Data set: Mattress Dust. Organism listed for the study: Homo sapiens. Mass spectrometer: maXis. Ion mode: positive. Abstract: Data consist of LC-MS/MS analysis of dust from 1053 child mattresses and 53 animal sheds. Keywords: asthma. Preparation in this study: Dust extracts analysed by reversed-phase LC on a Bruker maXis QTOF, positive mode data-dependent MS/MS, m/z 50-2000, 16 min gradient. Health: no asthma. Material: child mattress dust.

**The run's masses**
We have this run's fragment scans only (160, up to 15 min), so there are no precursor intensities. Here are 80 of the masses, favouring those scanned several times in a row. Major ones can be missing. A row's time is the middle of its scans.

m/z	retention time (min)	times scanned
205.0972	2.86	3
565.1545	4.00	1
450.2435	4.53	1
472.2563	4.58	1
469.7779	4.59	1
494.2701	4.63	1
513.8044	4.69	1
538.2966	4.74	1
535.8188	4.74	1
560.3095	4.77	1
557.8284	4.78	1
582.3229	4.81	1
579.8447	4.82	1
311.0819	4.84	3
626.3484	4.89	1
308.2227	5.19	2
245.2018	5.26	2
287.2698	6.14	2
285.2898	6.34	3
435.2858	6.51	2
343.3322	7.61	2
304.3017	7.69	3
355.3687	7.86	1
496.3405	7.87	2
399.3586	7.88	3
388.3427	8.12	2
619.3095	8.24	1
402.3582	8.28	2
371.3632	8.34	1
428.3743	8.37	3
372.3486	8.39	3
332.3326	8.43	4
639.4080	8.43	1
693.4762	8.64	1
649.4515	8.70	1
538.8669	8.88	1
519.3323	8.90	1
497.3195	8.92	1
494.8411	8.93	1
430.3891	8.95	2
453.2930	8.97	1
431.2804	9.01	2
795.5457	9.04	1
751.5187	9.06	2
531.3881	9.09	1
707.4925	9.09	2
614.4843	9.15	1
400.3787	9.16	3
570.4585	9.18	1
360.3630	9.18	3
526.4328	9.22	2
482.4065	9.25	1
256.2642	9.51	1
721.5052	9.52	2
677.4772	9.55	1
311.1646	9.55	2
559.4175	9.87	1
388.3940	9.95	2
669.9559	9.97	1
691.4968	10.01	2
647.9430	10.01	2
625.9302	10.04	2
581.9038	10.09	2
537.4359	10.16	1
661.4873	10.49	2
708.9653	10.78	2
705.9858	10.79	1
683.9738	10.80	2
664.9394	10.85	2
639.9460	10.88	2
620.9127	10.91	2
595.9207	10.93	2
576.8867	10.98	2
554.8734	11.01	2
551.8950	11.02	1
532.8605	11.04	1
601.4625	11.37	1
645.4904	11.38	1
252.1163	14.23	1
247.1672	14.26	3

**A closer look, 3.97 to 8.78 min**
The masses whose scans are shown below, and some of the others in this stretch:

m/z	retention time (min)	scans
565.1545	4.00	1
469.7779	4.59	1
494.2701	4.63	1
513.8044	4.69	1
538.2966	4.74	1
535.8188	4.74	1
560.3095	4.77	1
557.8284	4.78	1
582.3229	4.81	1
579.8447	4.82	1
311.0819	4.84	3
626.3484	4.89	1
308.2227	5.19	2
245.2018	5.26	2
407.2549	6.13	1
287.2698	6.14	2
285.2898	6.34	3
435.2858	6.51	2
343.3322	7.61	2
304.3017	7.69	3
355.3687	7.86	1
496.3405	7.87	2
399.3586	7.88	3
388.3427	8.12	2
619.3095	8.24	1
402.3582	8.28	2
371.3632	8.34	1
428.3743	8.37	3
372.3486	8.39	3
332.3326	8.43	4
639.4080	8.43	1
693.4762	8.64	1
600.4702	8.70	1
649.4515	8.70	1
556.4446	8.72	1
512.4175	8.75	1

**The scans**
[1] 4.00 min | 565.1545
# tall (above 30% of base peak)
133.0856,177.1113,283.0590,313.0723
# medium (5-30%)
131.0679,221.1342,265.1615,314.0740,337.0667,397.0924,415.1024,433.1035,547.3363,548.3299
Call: Tentative composition C26H29O14+. The call may need more than this one scan. Estimated probability 0.63.
Chance of each structure for C26H28O14 [M+H]+:
- Isoschaftoside, O=c1cc(-c2ccc(O)cc2)oc2c(C3OC(CO)C(O)C(O)C3O)c(O)c(C3OCC(O)C(O)C3O)c(O)c12 0.10
- Schaftoside, O=c1cc(-c2ccc(O)cc2)oc2c(C3OCC(O)C(O)C3O)c(O)c(C3OC(CO)C(O)C(O)C3O)c(O)c12 0.08
- Apigenin 6-C-glucoside 8-C-arabinoside, O=c1cc(-c2ccc(O)cc2)oc2c(C3OC(CO)C(O)C3O)c(O)c(C3OC(CO)C(O)C(O)C3O)c(O)c12 0.03
- something else 0.79
Annotated peaks:
- 221.1342: C17H17+
- 283.0590: C16H11O5+
- 313.0723: C17H13O6+
- 337.0667: C19H13O6+
- 397.0924: C21H17O8+
- 415.1024: C21H19O9+

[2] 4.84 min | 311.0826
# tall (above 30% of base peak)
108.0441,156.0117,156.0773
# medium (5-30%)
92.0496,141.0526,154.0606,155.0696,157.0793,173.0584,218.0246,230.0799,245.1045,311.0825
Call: [M+H]+ of C12H14N4O4S, probably Sulfadimethoxine, COc1cc(NS(=O)(=O)c2ccc(N)cc2)nc(OC)n1. Estimated probability 0.78. Likely class: Benzene and substituted derivatives.
Chance of each structure for C12H14N4O4S [M+H]+:
- Sulfadimethoxine, COc1cc(NS(=O)(=O)c2ccc(N)cc2)nc(OC)n1 0.78
- sulphamoprine, COc1cc(OC)nc(NS(=O)(=O)c2ccc(N)cc2)n1 0.09
- Sulfadoxine, COc1ncnc(NS(=O)(=O)c2ccc(N)cc2)c1OC 0.05
- something else 0.08
Annotated peaks:
- 92.0496: C6H6N+
- 108.0441: C6H6NO+
- 154.0606: C6H8N3O2+
- 155.0696: C8H11O3+
- 156.0117: C6H6NO2S+
- 156.0773: C6H10N3O2+
- 245.1045: C12H13N4O2+ loss of H2O2S
- 311.0825: precursor

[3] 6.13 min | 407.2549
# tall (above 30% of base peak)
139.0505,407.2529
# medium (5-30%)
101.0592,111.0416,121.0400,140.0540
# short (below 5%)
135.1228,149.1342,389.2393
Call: Tentative composition C22H35N2O5+. Estimated probability 0.60.
Annotated peaks:
- 101.0592: C5H9O2+
- 121.0400: C6H5N2O+
- 139.0505: C6H7N2O2+
- 149.1342: C11H17+
- 389.2393: C22H33N2O4+ loss of H2O
- 407.2529: precursor

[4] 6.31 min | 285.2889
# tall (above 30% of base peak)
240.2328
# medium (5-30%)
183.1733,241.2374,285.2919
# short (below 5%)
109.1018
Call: [M+H]+ of C17H36N2O; probably N-[3-(Dimethylamino)propyl]dodecanamide, CCCCCCCCCCCC(=O)NCCCN(C)C or a near isomer. Estimated probability 0.90. Likely class: Fatty Acyls.
Annotated peaks:
- 109.1018: C8H13+
- 183.1733: C12H23O+
- 240.2328: C15H30NO+ loss of C2H7N
- 285.2919: precursor

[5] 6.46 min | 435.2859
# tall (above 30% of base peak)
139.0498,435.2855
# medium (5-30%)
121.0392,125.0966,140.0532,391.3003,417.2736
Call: C24H39N2O5+; most likely C24H38N2O5 as [M+H]+. No structure assigned. Estimated probability 0.82.
Chance of each structure for C24H38N2O5 [M+H]+:
- O=C(O)CCCCCCCCCCCCCCCCC(=O)Nc1ncccc1C(=O)O (in silico) 0.11
- something else 0.89
Annotated peaks:
- 121.0392: C6H5N2O+
- 125.0966: C8H13O+
- 139.0498: C6H7N2O2+
- 417.2736: C24H37N2O4+ loss of H2O
- 435.2855: precursor

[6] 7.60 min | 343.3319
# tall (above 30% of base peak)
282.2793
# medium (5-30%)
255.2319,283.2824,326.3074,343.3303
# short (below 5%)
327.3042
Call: C20H43N2O2+; most likely C20H42N2O2 as [M+H]+. No structure assigned. Estimated probability 0.99.
Annotated peaks:
- 255.2319: C16H31O2+ loss of C4H12N2
- 282.2793: C18H36NO+ loss of C2H7NO
- 326.3074: C20H40NO2+ loss of NH3
- 327.3042: C19H39N2O2+ loss of CH4
- 343.3303: precursor

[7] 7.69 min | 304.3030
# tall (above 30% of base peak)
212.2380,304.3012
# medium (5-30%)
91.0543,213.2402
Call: Tentative composition C21H38N+. Estimated probability 0.79.
Annotated peaks:
- 91.0543: C7H7+
- 212.2380: C14H30N+ loss of C7H8
- 304.3012: precursor

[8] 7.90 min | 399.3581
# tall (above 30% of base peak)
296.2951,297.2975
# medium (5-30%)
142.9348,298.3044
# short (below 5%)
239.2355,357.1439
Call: [M+H]+ of C23H46N2O3; probably pendecamaine, CCCCCCCCCCCCCCCC(=O)NCCC[N+](C)(C)CC(=O)[O-] or a near isomer. Estimated probability 0.80. Likely class: Carboxylic acids and derivatives.
Annotated peaks:
- 239.2355: C16H31O+
- 296.2951: C19H38NO+

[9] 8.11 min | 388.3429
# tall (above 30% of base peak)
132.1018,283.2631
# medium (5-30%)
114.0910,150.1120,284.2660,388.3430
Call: [M+H]+ of C22H45NO4; probably 2-[bis(2-hydroxyethyl)amino]ethyl hexadecanoate, CCCCCCCCCCCCCCCC(=O)OCCN(CCO)CCO or a near isomer. Estimated probability 0.71. Likely class: Fatty Acyls.
Annotated peaks:
- 114.0910: C6H12NO+
- 132.1018: C6H14NO2+
- 150.1120: C6H16NO3+
- 283.2631: C18H35O2+
- 388.3430: precursor

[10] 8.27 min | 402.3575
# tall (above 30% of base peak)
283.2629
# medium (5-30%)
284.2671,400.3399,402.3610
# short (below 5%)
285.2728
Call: [M]+ of C23H48NO4; probably 2-hexadecanoyloxyethyl-bis(2-hydroxyethyl)-methylazanium, CCCCCCCCCCCCCCCC(=O)OCC[N+](C)(CCO)CCO or a near isomer. Estimated probability 0.70.
Annotated peaks:
- 283.2629: C18H35O2+
- 402.3610: precursor

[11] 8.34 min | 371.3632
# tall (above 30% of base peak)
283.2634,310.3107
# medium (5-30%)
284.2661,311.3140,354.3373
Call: C22H47N2O2+; most likely C22H46N2O2 as [M+H]+. No structure assigned. Estimated probability 0.98.
Annotated peaks:
- 283.2634: C18H35O2+ loss of C4H12N2
- 310.3107: C20H40NO+ loss of C2H7NO
- 354.3373: C22H44NO2+ loss of NH3

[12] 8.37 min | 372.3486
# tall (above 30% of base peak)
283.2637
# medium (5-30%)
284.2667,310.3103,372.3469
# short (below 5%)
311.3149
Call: C22H46NO3+; most likely C22H45NO3 as [M+H]+. No structure assigned. Estimated probability 0.82.
Chance of each structure for C22H46NO3 [M]+:
- 2-hexadecanoyloxyethyl-(2-hydroxyethyl)-dimethylazanium, CCCCCCCCCCCCCCCC(=O)OCC[N+](C)(C)CCO 0.11
- something else 0.89
Annotated peaks:
- 283.2637: C18H35O2+ loss of C4H11NO
- 310.3103: C20H40NO+ loss of C2H6O2
- 372.3469: precursor

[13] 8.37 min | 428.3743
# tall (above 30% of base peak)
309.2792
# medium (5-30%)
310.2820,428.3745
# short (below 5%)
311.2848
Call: Tentatively CCCCCCCCC=CCCCCCCCC(=O)OCC[N+](C)(CCO)CCO or a related isomer (C25H50NO4, [M]+). Estimated probability 0.59.
Annotated peaks:
- 309.2792: C20H37O2+
- 428.3745: precursor

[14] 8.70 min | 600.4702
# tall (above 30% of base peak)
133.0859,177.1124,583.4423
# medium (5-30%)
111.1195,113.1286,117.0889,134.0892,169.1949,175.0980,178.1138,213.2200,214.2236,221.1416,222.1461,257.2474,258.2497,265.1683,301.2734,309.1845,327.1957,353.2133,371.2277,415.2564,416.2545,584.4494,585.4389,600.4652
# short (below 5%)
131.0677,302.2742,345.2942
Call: Tentatively Polidocanol, CCCCCCCCCCCCOCCOCCOCCOCCOCCOCCOCCOCCOCCO or a related isomer (C30H62O10, [M+NH4]+). Estimated probability 0.58. Likely class: Organooxygen compounds.
Annotated peaks:
- 169.1949: C12H25+
- 175.0980: C8H15O4+
- 213.2200: C14H29O+
- 257.2474: C16H33O2+
- 301.2734: C18H37O3+
- 371.2277: C16H35O9+
- 415.2564: C18H39O10+
- 583.4423: C30H63O10+ loss of NH3
- 600.4652: precursor

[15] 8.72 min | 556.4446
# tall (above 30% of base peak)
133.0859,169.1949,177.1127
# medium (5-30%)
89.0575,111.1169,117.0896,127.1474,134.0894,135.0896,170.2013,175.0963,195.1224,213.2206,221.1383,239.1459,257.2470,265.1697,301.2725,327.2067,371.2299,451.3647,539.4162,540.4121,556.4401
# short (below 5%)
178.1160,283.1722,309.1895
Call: Tentatively Octaethylene glycol monododecyl ether, CCCCCCCCCCCCOCCOCCOCCOCCOCCOCCOCCOCCO or a related isomer (C28H58O9, [M+NH4]+). Estimated probability 0.60. Likely class: Organooxygen compounds.
Annotated peaks:
- 111.1169: C8H15+
- 117.0896: C6H13O2+
- 127.1474: C9H19+
- 169.1949: C12H25+
- 175.0963: C8H15O4+
- 195.1224: C8H19O5+
- 213.2206: C14H29O+
- 221.1383: C10H21O5+
- 257.2470: C16H33O2+
- 301.2725: C18H37O3+
- 371.2299: C16H35O9+
- 451.3647: C24H51O7+
- 539.4162: C28H59O9+ loss of NH3
- 540.4121: C27H58NO9+ loss of CH4
- 556.4401: precursor

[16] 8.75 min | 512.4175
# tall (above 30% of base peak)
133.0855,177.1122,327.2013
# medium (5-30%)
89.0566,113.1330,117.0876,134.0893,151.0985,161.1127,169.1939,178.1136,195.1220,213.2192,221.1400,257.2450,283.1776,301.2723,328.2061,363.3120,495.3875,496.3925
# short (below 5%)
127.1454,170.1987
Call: Tentatively Dodecylheptaglycol, CCCCCCCCCCCCOCCOCCOCCOCCOCCOCCOCCO or a related isomer (C26H54O8, [M+NH4]+). Estimated probability 0.64. Likely class: Organooxygen compounds.
Annotated peaks:
- 113.1330: C8H17+
- 169.1939: C12H25+
- 195.1220: C8H19O5+
- 213.2192: C14H29O+
- 221.1400: C10H21O5+
- 257.2450: C16H33O2+
- 283.1776: C12H27O7+
- 327.2013: C14H31O8+
- 363.3120: C20H43O5+
- 495.3875: C26H55O8+ loss of NH3

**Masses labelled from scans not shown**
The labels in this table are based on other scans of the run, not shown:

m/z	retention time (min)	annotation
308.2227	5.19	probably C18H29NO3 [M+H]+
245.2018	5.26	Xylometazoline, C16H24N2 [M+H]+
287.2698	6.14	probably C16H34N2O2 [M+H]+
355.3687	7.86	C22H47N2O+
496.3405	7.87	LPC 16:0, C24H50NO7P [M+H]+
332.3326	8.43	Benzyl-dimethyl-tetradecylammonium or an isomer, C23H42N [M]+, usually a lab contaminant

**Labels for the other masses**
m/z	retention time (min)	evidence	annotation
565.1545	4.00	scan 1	tentatively C26H29O14+
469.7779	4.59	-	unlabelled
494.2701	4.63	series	probably an ethoxylated polymer, in a series with steps of C2H4O
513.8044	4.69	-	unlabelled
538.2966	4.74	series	probably an ethoxylated polymer, in a series with steps of C2H4O
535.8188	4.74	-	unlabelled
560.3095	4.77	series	probably an ethoxylated polymer, in a series with steps of C2H4O
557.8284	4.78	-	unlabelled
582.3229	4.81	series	probably an ethoxylated polymer, in a series with steps of C2H4O
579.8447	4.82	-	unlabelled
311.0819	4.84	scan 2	likely Sulfadimethoxine, C12H14N4O4S [M+H]+, often an added standard
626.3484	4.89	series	probably an ethoxylated polymer, in a series with steps of C2H4O
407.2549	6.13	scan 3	tentatively C22H35N2O5+
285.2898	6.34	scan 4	likely N-[3-(Dimethylamino)propyl]dodecanamide or an isomer, C17H36N2O [M+H]+, usually a lab contaminant
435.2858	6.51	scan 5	probably C24H38N2O5 [M+H]+
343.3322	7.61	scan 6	probably C20H42N2O2 [M+H]+
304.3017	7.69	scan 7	tentatively C21H38N+
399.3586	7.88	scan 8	likely pendecamaine or an isomer, C23H46N2O3 [M+H]+, usually a lab contaminant
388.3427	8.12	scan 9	likely 2-[bis(2-hydroxyethyl)amino]ethyl hexadecanoate or an isomer, C22H45NO4 [M+H]+, usually a lab contaminant
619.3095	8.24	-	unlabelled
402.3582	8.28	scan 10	likely 2-hexadecanoyloxyethyl-bis(2-hydroxyethyl)-methylazanium or an isomer, C23H48NO4 [M]+, usually a lab contaminant
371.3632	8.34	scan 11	probably C22H46N2O2 [M+H]+
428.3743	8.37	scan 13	tentatively CCCCCCCCC=CCCCCCCCC(=O)OCC[N+](C)(CCO)CCO or an isomer, C25H50NO4 [M]+, usually a lab contaminant
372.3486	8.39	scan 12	probably C22H45NO3 [M+H]+
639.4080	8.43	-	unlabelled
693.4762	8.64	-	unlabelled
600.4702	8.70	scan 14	tentatively Polidocanol or an isomer, C30H62O10 [M+NH4]+, usually a lab contaminant
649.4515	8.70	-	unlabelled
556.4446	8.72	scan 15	tentatively Octaethylene glycol monododecyl ether or an isomer, C28H58O9 [M+NH4]+, usually a lab contaminant
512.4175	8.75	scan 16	tentatively Dodecylheptaglycol or an isomer, C26H54O8 [M+NH4]+, usually a lab contaminant